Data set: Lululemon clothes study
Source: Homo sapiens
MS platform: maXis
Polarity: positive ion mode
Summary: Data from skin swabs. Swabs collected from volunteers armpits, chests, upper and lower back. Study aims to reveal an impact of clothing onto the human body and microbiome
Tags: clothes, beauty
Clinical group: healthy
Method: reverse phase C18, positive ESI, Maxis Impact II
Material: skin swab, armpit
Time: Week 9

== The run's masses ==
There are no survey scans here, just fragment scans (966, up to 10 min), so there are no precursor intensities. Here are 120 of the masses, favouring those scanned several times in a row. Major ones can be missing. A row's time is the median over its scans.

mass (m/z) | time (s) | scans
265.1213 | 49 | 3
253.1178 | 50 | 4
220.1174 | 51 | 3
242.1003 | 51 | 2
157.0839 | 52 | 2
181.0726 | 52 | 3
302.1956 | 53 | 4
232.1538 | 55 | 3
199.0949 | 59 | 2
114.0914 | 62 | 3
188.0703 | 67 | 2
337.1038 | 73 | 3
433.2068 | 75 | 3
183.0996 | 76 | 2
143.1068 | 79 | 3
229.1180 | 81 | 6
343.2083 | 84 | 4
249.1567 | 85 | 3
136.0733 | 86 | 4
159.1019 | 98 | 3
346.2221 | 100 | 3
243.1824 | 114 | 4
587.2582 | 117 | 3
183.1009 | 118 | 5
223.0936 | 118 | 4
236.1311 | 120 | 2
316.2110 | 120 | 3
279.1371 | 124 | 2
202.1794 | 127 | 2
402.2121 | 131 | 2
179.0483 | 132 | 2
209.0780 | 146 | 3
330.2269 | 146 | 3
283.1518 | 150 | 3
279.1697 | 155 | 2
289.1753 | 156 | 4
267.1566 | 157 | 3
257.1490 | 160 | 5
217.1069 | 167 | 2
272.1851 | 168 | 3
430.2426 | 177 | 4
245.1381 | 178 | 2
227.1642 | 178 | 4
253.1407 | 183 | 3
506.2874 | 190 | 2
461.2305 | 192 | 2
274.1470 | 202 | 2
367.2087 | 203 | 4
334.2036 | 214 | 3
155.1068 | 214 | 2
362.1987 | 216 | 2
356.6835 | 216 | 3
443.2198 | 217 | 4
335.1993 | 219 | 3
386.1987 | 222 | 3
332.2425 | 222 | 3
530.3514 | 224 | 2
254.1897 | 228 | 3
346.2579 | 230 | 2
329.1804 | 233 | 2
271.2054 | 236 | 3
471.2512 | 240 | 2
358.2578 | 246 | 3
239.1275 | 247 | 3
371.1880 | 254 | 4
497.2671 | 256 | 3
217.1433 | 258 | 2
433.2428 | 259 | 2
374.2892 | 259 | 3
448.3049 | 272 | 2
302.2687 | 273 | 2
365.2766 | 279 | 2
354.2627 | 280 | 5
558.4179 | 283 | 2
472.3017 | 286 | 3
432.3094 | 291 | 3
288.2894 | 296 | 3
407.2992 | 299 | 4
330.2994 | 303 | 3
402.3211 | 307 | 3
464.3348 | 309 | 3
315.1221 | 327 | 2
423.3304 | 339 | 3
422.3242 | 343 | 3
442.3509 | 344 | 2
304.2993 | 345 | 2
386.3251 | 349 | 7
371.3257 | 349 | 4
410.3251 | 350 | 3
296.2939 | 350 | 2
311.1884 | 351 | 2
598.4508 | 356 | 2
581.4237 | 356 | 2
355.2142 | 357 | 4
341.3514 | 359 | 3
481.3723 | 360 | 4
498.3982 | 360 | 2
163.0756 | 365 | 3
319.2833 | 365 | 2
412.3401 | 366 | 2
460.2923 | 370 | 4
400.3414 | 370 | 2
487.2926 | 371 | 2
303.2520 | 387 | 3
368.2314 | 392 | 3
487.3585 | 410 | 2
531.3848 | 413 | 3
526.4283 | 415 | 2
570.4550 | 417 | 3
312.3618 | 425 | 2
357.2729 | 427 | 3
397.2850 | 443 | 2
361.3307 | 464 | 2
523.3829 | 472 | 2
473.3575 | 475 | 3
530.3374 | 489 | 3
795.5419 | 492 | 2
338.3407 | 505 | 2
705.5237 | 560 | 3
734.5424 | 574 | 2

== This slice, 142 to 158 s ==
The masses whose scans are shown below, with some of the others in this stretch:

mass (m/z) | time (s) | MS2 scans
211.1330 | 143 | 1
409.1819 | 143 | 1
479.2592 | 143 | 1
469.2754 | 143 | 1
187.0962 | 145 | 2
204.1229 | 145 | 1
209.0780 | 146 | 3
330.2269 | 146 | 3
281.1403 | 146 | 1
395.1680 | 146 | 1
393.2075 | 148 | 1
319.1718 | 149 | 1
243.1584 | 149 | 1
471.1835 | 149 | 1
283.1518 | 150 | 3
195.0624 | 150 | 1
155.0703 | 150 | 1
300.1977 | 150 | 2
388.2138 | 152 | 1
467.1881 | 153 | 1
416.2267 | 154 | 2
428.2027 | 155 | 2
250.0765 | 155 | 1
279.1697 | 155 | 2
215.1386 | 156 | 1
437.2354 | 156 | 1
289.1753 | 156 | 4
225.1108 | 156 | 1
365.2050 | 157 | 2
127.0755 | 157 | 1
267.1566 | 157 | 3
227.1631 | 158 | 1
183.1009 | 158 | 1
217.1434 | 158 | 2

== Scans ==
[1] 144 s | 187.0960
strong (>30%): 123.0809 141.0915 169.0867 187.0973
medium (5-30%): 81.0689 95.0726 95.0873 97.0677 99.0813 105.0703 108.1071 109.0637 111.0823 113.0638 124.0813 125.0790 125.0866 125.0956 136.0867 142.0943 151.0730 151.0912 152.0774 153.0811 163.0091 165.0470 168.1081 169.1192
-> C9H15O4+; most likely C9H14O4 as [M+H]+. No structure assigned. Estimated probability 0.84.
Assigned peaks:
187.0973 = C9H15O4+ (precursor)
169.0867 = C9H13O3+ (loss of H2O)
141.0915 = C8H13O2+ (loss of CH2O2)
125.0956 = C8H13O+ (loss of CH2O3)
123.0809 = C8H11O+ (loss of CH2O2 + H2O)
111.0823 = C7H11O+ (loss of C2H4O3)
109.0637 = C7H9O+ (loss of C2H6O3)
105.0703 = C8H9+
99.0813 = C6H11O+ (loss of C3H4O3)
95.0873 = C7H11+ (loss of C2H4O4)
81.0689 = C6H9+ (loss of C3H6O4)

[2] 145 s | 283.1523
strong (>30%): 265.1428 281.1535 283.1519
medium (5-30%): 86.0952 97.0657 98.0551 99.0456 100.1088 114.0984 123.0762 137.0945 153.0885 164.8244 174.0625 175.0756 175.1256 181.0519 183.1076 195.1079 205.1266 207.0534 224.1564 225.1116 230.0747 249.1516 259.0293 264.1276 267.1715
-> Precursor loses H2O to 265.1428, C6H10O4 to 137.0945. Small ions: 86.0952 C5H12N+. Often a marker: 86.0952 (leucine or isoleucine immonium); isomers are possible.

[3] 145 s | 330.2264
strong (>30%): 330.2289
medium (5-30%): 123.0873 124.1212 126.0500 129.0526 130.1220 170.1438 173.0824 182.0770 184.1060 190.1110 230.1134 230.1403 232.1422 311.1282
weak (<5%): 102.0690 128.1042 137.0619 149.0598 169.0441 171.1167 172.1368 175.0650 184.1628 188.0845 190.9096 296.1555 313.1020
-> Ion formula probably C17H32NO5+. This scan alone may not settle the call.

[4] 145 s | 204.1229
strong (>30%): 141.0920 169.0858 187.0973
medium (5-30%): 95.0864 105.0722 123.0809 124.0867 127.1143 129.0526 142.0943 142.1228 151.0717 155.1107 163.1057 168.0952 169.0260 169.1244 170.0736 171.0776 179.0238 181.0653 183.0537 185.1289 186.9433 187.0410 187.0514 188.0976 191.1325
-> Appears at about the same time as scan 1, and together they fit one molecule, C9H14O4, as [M+H]+ there and [M+NH4]+ here. So this ion is probably C9H18NO4+.
Assigned peaks:
187.0973 = C9H15O4+ (loss of NH3)
169.0858 = C9H13O3+ (loss of H2O + NH3)
142.1228 = C8H16NO+ (loss of CH2O3)
141.0920 = C8H13O2+ (loss of CH5NO2)
123.0809 = C8H11O+
95.0864 = C7H11+ (loss of C2H7NO4)

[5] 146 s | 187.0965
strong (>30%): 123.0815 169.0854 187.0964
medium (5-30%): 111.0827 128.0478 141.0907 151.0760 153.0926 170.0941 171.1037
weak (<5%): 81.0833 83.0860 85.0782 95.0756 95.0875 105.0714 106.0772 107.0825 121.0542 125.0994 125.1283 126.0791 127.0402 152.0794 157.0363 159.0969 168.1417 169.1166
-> The ion is C9H15O4+. Estimated probability 0.99.
Assigned peaks:
187.0964 = C9H15O4+ (precursor)
169.0854 = C9H13O3+ (loss of H2O)
151.0760 = C9H11O2+ (loss of 2 H2O)
141.0907 = C8H13O2+ (loss of CH2O2)
127.0402 = C6H7O3+ (loss of C3H8O)
123.0815 = C8H11O+ (loss of CH2O2 + H2O)
105.0714 = C8H9+
95.0875 = C7H11+ (loss of C2H4O4)
83.0860 = C6H11+ (loss of C3H4O4)

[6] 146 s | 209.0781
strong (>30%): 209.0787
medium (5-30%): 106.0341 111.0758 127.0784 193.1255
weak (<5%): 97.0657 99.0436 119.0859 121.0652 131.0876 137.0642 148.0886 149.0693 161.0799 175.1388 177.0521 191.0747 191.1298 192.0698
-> Appears at about the same time as scan 1, and together they fit one molecule, C9H14O4, as [M+H]+ there and [M+Na]+ here. That would make the ion C9H14NaO4+.

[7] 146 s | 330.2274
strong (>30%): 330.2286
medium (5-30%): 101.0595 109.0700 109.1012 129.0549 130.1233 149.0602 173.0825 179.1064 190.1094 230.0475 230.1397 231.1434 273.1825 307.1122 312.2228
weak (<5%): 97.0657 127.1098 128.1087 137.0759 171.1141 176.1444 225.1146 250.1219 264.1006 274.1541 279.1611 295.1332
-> Ion formula probably C17H32NO5+. This scan alone may not settle the call.

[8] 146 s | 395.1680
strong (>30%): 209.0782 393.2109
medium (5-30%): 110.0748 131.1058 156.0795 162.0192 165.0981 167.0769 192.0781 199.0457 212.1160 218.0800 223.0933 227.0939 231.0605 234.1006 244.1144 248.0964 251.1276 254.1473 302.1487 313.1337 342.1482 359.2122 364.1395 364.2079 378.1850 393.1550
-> Appears at about the same time as scan 1, and together they fit one molecule, C9H14O4, as [M+H]+ there and [2M+Na]+ here. Without that clue: Precursor loses C2H8NO4P to 254.1473.

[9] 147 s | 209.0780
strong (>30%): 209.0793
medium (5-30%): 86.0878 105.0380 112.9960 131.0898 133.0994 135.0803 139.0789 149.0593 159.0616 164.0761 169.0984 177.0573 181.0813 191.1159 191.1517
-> Comes out with scan 1, and the two masses fit one molecule, C9H14O4, as [M+H]+ there and [M+Na]+ here. That would make the ion C9H14NaO4+.

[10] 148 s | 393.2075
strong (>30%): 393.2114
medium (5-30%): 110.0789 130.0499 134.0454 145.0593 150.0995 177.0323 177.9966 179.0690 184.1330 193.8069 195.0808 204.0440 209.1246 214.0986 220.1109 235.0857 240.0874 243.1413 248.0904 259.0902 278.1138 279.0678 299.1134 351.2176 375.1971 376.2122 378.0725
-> Ion formula probably C16H34NaO9+. This ion alone may not settle the call.

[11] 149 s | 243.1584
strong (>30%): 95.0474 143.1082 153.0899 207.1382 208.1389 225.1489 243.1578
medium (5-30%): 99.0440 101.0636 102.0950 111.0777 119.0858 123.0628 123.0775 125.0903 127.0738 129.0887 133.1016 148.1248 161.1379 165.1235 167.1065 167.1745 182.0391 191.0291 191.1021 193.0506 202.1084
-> Ion formula probably C13H23O4+.

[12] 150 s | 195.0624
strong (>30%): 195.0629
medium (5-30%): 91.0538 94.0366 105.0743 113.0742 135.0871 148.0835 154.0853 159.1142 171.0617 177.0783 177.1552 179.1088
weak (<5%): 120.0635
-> The ion is C8H12NaO4+. This ion alone may not settle the call.

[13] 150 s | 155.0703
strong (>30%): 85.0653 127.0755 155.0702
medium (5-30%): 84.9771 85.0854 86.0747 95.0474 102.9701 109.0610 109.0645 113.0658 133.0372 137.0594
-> C8H11O3+; most likely C8H10O3 as [M+H]+. No structure assigned. Estimated probability 0.89.
Possible structures for C8H10O3 [M+H]+ (probability):
5-methyl-3-(2-oxopropylidene)oxolan-2-one, CC(=O)C=C1CC(C)OC1=O: 5%
3-but-2-en-2-yloxolane-2,5-dione, CC=C(C)C1CC(=O)OC1=O: 4%
3-but-1-en-2-yloxolane-2,5-dione, C=C(CC)C1CC(=O)OC1=O: 4%
not listed: 87%
Assigned peaks:
155.0702 = C8H11O3+ (precursor)
137.0594 = C8H9O2+ (loss of H2O)
127.0755 = C7H11O2+ (loss of CO)
109.0645 = C7H9O+ (loss of CH2O2)
95.0474 = C6H7O+ (loss of C2H4O2)
85.0653 = C5H9O+ (loss of C3H2O2)

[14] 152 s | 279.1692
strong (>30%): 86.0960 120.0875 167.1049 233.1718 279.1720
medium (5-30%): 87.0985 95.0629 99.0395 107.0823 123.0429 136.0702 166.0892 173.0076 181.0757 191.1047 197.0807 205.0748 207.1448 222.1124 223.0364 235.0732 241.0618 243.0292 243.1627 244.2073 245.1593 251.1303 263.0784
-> Ion formula probably C15H23N2O3+. This scan alone may not settle the call. Some main peaks are unassigned, so the spectrum may be mixed.

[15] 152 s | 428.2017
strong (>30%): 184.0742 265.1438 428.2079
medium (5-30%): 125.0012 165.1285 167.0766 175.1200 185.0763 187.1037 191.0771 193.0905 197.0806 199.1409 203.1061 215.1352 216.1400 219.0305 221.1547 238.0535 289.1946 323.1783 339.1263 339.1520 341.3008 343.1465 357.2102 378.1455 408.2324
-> Tentatively the lipid LPC 9:1;O2 (C17H34NO9P, [M+H]+). This scan alone may not settle the call. Estimated probability 0.65.
Assigned peaks:
428.2079 = C17H35NO9P+ (precursor)
289.1946 = C15H30O3P+ (loss of C2H5NO6)
265.1438 = C15H21O4+
221.1547 = C14H21O2+
219.0305 = C11H7O5+
216.1400 = C14H18NO+
203.1061 = C13H15O2+
197.0806 = C10H13O4+
165.1285 = C11H17O+
125.0012 = C2H6O4P+

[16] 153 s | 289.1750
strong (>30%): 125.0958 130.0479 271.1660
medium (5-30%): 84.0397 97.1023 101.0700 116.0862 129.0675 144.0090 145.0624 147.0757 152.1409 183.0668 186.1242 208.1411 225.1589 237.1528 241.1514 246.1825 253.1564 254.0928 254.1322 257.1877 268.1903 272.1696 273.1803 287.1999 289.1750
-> Ion formula probably C13H25N2O5+. Estimated probability 0.58.
Possible structures for C13H24N2O5 [M+H]+ (probability):
CCCCC(C)(O)CC(=O)NC(CCC(N)=O)C(=O)O: 13%
5-amino-2-(3-hydroxyoctanoylamino)-5-oxopentanoic acid, CCCCCC(O)CC(=O)NC(CCC(N)=O)C(=O)O (in silico): 5%
not listed: 82%
Assigned peaks:
289.1750 = C13H25N2O5+ (precursor)
271.1660 = C13H23N2O4+ (loss of H2O)
253.1564 = C13H21N2O3+ (loss of 2 H2O)
225.1589 = C12H21N2O2+ (loss of CH2O2 + H2O)
147.0757 = C5H11N2O3+ (loss of C8H14O2)
145.0624 = C5H9N2O3+ (loss of C8H16O2)
129.0675 = C5H9N2O2+ (loss of C8H16O3)
125.0958 = C8H13O+ (loss of C5H12N2O4)
101.0700 = C4H9N2O+ (loss of C9H16O4)
97.1023 = C7H13+ (loss of C6H12N2O5)

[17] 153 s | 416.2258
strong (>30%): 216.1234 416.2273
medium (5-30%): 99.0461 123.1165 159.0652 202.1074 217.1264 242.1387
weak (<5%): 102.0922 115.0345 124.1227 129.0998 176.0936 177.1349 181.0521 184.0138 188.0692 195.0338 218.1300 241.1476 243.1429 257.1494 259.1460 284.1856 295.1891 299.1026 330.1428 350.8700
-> C20H34NO8+; most likely C20H33NO8 as [M+H]+. No structure assigned. Estimated probability 0.93.
Possible structures for C20H33NO8 [M+H]+ (probability):
COC(=O)CCC(=O)OCCN1C(C)(C)CC(OC(=O)CCC(=O)O)CC1(C)C (in silico): 17%
not listed: 83%
Assigned peaks:
416.2273 = C20H34NO8+ (precursor)
284.1856 = C15H26NO4+ (loss of C5H8O4)
242.1387 = C12H20NO4+ (loss of C8H14O4)
216.1234 = C10H18NO4+
202.1074 = C9H16NO4+
176.0936 = C7H14NO4+
159.0652 = C7H11O4+
123.1165 = C9H15+
102.0922 = C5H12NO+

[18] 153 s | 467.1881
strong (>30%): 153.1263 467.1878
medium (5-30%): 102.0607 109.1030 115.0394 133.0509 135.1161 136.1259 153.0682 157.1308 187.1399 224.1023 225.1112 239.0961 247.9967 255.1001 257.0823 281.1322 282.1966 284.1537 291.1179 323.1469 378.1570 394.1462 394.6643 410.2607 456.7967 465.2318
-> [M+Na]+ of C21H32O10; a weak lead is dihydrophaseic acid 4-O-glucoside, CC(C=CC1(O)C2(C)COC1(C)CC(OC1OC(CO)C(O)C(O)C1O)C2)=CC(=O)O or something close to it. This ion alone may not settle the call. Estimated probability 0.50.
Assigned peaks:
467.1878 = C21H32NaO10+ (precursor)
291.1179 = C14H20NaO5+ (loss of C7H12O5)
133.0509 = C5H9O4+
115.0394 = C5H7O3+
109.1030 = C8H13+

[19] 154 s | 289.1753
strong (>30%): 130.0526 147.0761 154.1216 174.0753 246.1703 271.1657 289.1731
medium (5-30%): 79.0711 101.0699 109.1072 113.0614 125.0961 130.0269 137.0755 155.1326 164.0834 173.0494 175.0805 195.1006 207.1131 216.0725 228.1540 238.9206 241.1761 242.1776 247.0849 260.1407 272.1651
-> C13H25N2O5+; most likely C13H24N2O5 as [M+H]+. No structure assigned. This scan alone may not settle the call. Estimated probability 0.89.
Possible structures for C13H24N2O5 [M+H]+ (probability):
5-amino-2-(3-hydroxyoctanoylamino)-5-oxopentanoic acid, CCCCCC(O)CC(=O)NC(CCC(N)=O)C(=O)O (in silico): 14%
CCCCC(C)(O)CC(=O)NC(CCC(N)=O)C(=O)O: 5%
not listed: 81%
Assigned peaks:
289.1731 = C13H25N2O5+ (precursor)
271.1657 = C13H23N2O4+ (loss of H2O)
246.1703 = C12H24NO4+ (loss of HNCO)
207.1131 = C11H15N2O2+
195.1006 = C11H15O3+
174.0753 = C7H12NO4+ (loss of C6H13NO)
154.1216 = C9H16NO+ (loss of C4H9NO4)
147.0761 = C5H11N2O3+ (loss of C8H14O2)
125.0961 = C8H13O+ (loss of C5H12N2O4)
113.0614 = C6H9O2+ (loss of C7H16N2O3)
101.0699 = C4H9N2O+ (loss of C9H16O4)

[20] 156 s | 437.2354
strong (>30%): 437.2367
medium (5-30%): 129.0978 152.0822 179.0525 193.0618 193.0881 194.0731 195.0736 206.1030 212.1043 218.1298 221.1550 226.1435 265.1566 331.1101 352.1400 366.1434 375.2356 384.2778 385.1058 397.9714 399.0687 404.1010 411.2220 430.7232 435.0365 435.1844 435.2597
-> Ion formula probably C18H38NaO10+. This ion alone may not settle the call.

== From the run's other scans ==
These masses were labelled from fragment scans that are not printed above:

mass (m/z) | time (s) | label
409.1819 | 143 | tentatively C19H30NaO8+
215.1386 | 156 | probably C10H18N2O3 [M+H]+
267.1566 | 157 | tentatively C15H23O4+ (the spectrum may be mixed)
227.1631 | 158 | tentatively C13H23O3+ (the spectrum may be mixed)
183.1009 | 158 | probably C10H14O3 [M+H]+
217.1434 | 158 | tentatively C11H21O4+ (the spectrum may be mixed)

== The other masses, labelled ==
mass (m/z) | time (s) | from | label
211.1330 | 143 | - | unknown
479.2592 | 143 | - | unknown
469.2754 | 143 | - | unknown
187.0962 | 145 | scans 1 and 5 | probably C9H14O4 [M+H]+
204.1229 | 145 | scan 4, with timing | probably [M+NH4]+ of the molecule that gives 187.0962 (C9H14O4)
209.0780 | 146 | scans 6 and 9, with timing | probably [M+Na]+ of the molecule that gives 187.0962 (C9H14O4)
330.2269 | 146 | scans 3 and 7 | tentatively C17H32NO5+
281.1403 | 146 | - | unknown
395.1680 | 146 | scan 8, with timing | probably [2M+Na]+ of the molecule that gives 187.0962 (C9H14O4)
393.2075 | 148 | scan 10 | tentatively C16H34NaO9+
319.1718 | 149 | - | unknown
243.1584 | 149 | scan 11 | tentatively C13H23O4+
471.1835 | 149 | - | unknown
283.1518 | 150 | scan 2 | unknown
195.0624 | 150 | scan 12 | probably C8H12NaO4+
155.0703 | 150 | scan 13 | probably C8H10O3 [M+H]+
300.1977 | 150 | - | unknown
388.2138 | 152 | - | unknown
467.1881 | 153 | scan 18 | tentatively dihydrophaseic acid 4-O-glucoside or an isomer, C21H32O10 [M+Na]+
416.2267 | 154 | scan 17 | probably C20H33NO8 [M+H]+
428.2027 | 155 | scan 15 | tentatively LPC 9:1;O2, C17H34NO9P [M+H]+
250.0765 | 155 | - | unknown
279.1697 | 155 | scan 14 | tentatively C15H23N2O3+ (the spectrum may be mixed)
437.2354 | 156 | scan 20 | tentatively C18H38NaO10+
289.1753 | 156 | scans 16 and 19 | probably C13H24N2O5 [M+H]+
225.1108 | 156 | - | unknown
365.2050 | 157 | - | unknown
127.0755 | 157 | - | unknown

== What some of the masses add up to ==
- At 145 s, 4 masses probably come from one molecule, C9H14O4: 187.0962 [M+H]+, 209.0780 [M+Na]+, 204.1229 [M+NH4]+ and 395.1680 [2M+Na]+.